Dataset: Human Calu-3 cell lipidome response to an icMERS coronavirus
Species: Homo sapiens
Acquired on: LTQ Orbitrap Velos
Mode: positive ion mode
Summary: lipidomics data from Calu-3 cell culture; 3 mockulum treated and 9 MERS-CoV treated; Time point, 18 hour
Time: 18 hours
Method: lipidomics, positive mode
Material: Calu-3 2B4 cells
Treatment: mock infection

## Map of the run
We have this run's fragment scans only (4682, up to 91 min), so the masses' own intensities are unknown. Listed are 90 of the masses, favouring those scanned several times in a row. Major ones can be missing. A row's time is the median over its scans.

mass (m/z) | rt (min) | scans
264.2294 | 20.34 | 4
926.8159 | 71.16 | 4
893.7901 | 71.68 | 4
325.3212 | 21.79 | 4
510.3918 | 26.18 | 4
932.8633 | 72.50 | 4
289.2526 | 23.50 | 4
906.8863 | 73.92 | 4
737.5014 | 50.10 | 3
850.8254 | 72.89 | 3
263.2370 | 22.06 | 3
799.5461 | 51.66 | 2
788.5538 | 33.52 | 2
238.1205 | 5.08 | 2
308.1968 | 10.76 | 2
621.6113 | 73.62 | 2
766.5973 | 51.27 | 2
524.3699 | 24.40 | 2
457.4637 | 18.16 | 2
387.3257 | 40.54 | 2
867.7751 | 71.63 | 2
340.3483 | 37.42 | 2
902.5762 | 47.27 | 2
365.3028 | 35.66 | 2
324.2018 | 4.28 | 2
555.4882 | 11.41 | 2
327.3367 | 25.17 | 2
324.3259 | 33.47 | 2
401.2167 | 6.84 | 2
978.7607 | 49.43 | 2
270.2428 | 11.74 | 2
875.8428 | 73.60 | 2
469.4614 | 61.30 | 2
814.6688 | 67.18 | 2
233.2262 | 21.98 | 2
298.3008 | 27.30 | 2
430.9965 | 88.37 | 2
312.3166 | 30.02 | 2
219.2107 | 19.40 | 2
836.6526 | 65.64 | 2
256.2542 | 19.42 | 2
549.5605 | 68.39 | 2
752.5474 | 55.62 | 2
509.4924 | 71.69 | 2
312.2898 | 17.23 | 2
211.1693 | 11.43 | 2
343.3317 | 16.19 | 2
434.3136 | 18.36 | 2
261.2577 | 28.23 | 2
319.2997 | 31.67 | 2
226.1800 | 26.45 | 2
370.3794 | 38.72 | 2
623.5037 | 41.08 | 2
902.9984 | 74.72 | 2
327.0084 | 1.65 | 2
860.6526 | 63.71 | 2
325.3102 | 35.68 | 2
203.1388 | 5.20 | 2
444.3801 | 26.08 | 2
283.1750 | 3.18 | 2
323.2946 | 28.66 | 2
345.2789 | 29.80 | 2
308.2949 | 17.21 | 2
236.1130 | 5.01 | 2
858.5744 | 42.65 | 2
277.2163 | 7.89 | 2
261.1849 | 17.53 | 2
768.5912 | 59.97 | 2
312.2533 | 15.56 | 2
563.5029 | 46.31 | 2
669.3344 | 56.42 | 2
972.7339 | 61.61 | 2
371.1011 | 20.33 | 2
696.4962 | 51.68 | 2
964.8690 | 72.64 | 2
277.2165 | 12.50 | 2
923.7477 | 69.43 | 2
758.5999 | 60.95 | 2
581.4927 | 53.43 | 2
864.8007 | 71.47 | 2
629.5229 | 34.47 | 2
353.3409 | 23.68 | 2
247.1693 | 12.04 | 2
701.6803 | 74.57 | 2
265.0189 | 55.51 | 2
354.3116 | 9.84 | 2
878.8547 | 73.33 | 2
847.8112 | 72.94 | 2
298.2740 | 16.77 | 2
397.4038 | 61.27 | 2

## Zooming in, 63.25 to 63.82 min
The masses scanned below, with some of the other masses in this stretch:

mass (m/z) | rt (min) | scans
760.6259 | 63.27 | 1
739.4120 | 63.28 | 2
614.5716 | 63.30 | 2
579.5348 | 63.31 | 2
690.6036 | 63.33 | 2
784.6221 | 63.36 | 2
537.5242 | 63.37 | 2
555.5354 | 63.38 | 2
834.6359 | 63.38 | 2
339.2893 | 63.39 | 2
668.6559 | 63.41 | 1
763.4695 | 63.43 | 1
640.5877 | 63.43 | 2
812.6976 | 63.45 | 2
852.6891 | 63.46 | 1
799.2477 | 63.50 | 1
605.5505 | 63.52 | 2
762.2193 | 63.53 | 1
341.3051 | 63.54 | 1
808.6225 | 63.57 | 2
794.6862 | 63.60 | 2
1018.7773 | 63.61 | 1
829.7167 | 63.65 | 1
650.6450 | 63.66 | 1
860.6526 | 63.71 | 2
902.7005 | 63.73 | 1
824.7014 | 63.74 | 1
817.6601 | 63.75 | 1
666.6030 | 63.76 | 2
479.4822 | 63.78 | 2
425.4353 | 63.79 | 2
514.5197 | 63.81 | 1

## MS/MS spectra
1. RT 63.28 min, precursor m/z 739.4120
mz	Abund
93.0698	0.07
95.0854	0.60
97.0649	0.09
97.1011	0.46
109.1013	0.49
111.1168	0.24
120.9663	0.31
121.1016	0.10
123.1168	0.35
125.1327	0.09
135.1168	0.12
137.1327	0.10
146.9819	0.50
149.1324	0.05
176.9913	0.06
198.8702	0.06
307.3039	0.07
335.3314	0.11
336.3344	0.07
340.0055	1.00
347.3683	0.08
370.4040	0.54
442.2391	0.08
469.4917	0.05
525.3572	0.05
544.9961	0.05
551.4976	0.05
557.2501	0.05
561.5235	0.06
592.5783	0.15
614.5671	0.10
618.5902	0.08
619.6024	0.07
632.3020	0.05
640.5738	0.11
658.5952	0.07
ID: Small ions: 137.1327 C10H17+, 135.1168 C10H15+, 125.1327 C9H17+, 123.1168 C9H15+, 121.1016 C9H13+, 111.1168 C8H15+, 109.1013 C8H13+, 97.1011 C7H13+, 97.0649 C6H9O+, 95.0854 C7H11+, 93.0698 C7H9+.

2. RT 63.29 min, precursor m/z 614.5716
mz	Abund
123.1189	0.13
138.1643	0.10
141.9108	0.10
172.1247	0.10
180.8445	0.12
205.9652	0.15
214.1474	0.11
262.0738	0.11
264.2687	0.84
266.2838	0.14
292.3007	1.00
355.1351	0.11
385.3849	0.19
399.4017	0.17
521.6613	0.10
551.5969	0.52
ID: Tentative composition C37H76NO5+.
Assigned peaks:
  292.3007: C20H38N+
  266.2838: C18H36N+
  264.2687: C18H34N+

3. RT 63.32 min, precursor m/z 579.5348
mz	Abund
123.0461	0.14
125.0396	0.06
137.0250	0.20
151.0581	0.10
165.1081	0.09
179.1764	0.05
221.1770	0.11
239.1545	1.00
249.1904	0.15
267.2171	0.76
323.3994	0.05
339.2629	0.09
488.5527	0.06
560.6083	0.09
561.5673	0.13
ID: Ion formula C37H71O4+; adduct and structure open. A better scan would help confirm this.

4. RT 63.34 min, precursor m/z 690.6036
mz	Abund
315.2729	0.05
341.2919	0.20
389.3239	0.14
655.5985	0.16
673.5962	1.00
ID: Tentative composition C43H80NO5+.

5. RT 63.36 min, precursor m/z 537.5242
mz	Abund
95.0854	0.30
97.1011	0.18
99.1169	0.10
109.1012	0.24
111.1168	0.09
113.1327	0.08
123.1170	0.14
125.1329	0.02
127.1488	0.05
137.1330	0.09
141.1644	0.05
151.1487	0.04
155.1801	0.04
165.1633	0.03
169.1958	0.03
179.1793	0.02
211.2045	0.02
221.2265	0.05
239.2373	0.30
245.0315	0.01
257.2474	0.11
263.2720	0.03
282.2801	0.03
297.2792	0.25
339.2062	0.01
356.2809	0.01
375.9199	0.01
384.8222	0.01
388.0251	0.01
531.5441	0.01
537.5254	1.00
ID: Tentative composition C35H69O3+. This ion alone may not settle the call.
Assigned peaks:
  537.5254: C35H69O3+ precursor
  297.2792: C19H37O2+
  257.2474: C16H33O2+
  239.2373: C16H31O+
  221.2265: C16H29+
  179.1793: C13H23+
  169.1958: C12H25+
  165.1633: C12H21+
  155.1801: C11H23+
  151.1487: C11H19+
  141.1644: C10H21+
  137.1330: C10H17+
  127.1488: C9H19+
  125.1329: C9H17+
  123.1170: C9H15+
  113.1327: C8H17+
  111.1168: C8H15+
  109.1012: C8H13+
  99.1169: C7H15+
  97.1011: C7H13+
  95.0854: C7H11+

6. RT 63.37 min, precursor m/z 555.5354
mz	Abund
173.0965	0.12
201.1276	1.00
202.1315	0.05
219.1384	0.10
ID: Tentative composition C35H71O4+. A better scan would help confirm this.

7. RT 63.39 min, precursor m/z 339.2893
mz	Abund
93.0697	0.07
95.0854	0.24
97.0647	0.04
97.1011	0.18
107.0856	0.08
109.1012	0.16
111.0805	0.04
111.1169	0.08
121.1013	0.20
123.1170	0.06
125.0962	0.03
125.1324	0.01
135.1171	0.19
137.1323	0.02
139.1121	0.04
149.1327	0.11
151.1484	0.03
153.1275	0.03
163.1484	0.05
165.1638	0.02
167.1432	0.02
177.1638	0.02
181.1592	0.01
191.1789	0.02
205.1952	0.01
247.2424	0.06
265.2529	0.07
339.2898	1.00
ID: Ion formula C21H39O3+; adduct and structure open.
Assigned peaks:
  339.2898: C21H39O3+ precursor
  265.2529: C18H33O+ (loss of C3H6O2)
  247.2424: C18H31+ (loss of C3H8O3)
  205.1952: C15H25+ (loss of C6H14O3)
  191.1789: C14H23+ (loss of C7H16O3)
  181.1592: C12H21O+ (loss of C9H18O2)
  177.1638: C13H21+ (loss of C8H18O3)
  167.1432: C11H19O+ (loss of C10H20O2)
  165.1638: C12H21+ (loss of C9H18O3)
  163.1484: C12H19+ (loss of C9H20O3)
  153.1275: C10H17O+ (loss of C11H22O2)
  151.1484: C11H19+ (loss of C10H20O3)
  149.1327: C11H17+ (loss of C10H22O3)
  139.1121: C9H15O+
  137.1323: C10H17+
  135.1171: C10H15+
  125.1324: C9H17+
  125.0962: C8H13O+
  123.1170: C9H15+
  121.1013: C9H13+
  111.1169: C8H15+
  111.0805: C7H11O+
  109.1012: C8H13+
  107.0856: C8H11+
  97.1011: C7H13+
  97.0647: C6H9O+
  95.0854: C7H11+
  93.0697: C7H9+

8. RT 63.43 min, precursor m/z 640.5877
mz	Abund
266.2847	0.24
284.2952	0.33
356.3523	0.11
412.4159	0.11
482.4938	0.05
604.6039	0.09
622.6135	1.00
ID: Ion formula C39H78NO5+; adduct and structure open. Some main peaks are unassigned, so the spectrum may be mixed.

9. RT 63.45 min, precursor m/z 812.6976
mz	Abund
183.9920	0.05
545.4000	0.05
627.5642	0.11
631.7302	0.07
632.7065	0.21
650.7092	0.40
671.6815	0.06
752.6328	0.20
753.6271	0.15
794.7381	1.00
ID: Ion formula C48H94NO8+; adduct and structure open. A better scan would help confirm this. Some main peaks are unassigned, so the spectrum may be mixed.

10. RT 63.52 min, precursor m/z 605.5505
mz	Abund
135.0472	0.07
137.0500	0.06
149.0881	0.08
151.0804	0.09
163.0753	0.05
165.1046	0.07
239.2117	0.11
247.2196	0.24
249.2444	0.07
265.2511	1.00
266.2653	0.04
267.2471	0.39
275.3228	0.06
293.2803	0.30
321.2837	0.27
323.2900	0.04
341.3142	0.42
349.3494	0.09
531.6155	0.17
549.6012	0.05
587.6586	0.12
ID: Tentative composition C39H73O4+.

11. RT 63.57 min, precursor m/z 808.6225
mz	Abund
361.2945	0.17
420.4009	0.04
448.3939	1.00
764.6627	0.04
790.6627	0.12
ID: Ion formula C47H87NO7P+; adduct and structure open. A better scan would help confirm this.

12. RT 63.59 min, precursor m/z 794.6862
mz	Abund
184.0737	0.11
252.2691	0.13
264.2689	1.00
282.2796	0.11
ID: Ion C48H92NO7+, likely [M+H-H2O]+ of C48H93NO8; structure open. Class: Sphingolipids.
Assigned peaks:
  282.2796: C18H36NO+
  264.2689: C18H34N+
  252.2691: C17H34N+

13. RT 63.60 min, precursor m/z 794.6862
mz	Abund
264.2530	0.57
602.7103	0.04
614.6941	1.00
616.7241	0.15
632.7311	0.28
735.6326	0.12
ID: Ion formula C48H92NO7+; adduct and structure open. A better scan would help confirm this.

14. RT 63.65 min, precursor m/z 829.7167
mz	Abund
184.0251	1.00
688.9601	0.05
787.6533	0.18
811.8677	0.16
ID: Tentative composition C48H98N2O6P+. A better scan would help confirm this.

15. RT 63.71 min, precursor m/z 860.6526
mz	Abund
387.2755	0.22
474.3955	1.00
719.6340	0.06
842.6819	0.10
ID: Likely the lipid PE O-46:7 (C51H90NO7P, [M+H]+).
Assigned peaks:
  719.6340: C49H83O3+ (loss of C2H8NO4P)
  474.3955: C30H52NO3+

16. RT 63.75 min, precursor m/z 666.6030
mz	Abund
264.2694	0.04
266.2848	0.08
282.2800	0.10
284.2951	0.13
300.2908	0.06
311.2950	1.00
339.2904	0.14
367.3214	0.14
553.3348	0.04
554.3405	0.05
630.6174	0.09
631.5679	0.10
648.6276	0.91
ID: Ion C41H80NO5+, likely [M+NH4]+ of C41H76O5; structure open. Class: Glycerolipids.
Assigned peaks:
  631.5679: C41H75O4+ (loss of H2O + NH3)
  367.3214: C23H43O3+
  339.2904: C21H39O3+
  311.2950: C20H39O2+
  300.2908: C18H38NO2+
  284.2951: C18H38NO+
  282.2800: C18H36NO+
  266.2848: C18H36N+
  264.2694: C18H34N+

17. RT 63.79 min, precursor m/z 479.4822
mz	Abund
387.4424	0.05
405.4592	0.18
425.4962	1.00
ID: Tentative composition C32H63O2+. A better scan would help confirm this. Some main peaks are unassigned, so the spectrum may be mixed.

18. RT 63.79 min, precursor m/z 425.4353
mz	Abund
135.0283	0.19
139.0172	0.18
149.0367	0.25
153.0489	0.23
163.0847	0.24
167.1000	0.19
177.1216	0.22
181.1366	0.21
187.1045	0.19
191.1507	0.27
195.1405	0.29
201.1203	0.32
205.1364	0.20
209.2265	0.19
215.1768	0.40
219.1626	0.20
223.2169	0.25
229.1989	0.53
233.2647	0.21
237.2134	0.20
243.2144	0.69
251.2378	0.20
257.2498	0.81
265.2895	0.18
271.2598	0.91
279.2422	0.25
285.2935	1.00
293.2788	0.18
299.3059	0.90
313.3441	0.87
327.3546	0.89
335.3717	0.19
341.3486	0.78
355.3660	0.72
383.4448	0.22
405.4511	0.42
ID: Tentative composition C28H57O2+. Some main peaks are unassigned, so the spectrum may be mixed.

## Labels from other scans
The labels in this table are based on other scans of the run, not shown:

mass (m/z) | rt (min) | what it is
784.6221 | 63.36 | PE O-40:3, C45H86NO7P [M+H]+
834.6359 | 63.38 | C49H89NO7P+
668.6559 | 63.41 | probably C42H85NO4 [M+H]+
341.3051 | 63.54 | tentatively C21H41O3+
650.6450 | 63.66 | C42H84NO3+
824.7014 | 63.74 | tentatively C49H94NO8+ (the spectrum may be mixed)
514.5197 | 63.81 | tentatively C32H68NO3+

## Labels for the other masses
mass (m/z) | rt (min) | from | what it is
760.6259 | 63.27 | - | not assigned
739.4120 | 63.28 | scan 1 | not assigned
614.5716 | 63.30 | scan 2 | tentatively C37H76NO5+
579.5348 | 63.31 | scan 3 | probably C37H71O4+
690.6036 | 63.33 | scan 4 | tentatively C43H80NO5+
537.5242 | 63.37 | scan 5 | tentatively C35H69O3+
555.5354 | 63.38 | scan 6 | tentatively C35H71O4+
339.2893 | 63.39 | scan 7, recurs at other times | C21H39O3+ (perhaps background, or a peak's tail)
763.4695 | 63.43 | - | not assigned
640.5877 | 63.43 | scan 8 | probably C39H78NO5+ (the spectrum may be mixed)
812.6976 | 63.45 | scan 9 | probably C48H94NO8+ (the spectrum may be mixed)
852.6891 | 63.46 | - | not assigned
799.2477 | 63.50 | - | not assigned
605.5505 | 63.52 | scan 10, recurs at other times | tentatively C39H73O4+ (perhaps background, or a peak's tail)
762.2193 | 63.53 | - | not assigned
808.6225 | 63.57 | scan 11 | probably C47H87NO7P+
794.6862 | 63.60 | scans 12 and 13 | probably C48H93NO8 [M+H-H2O]+
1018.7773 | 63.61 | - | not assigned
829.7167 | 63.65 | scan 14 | tentatively C48H98N2O6P+
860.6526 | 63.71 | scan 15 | likely PE O-46:7, C51H90NO7P [M+H]+
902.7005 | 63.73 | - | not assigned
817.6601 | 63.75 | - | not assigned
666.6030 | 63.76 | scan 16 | probably C41H76O5 [M+NH4]+
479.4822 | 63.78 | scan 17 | tentatively C32H63O2+ (the spectrum may be mixed)
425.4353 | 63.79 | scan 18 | tentatively C28H57O2+ (the spectrum may be mixed)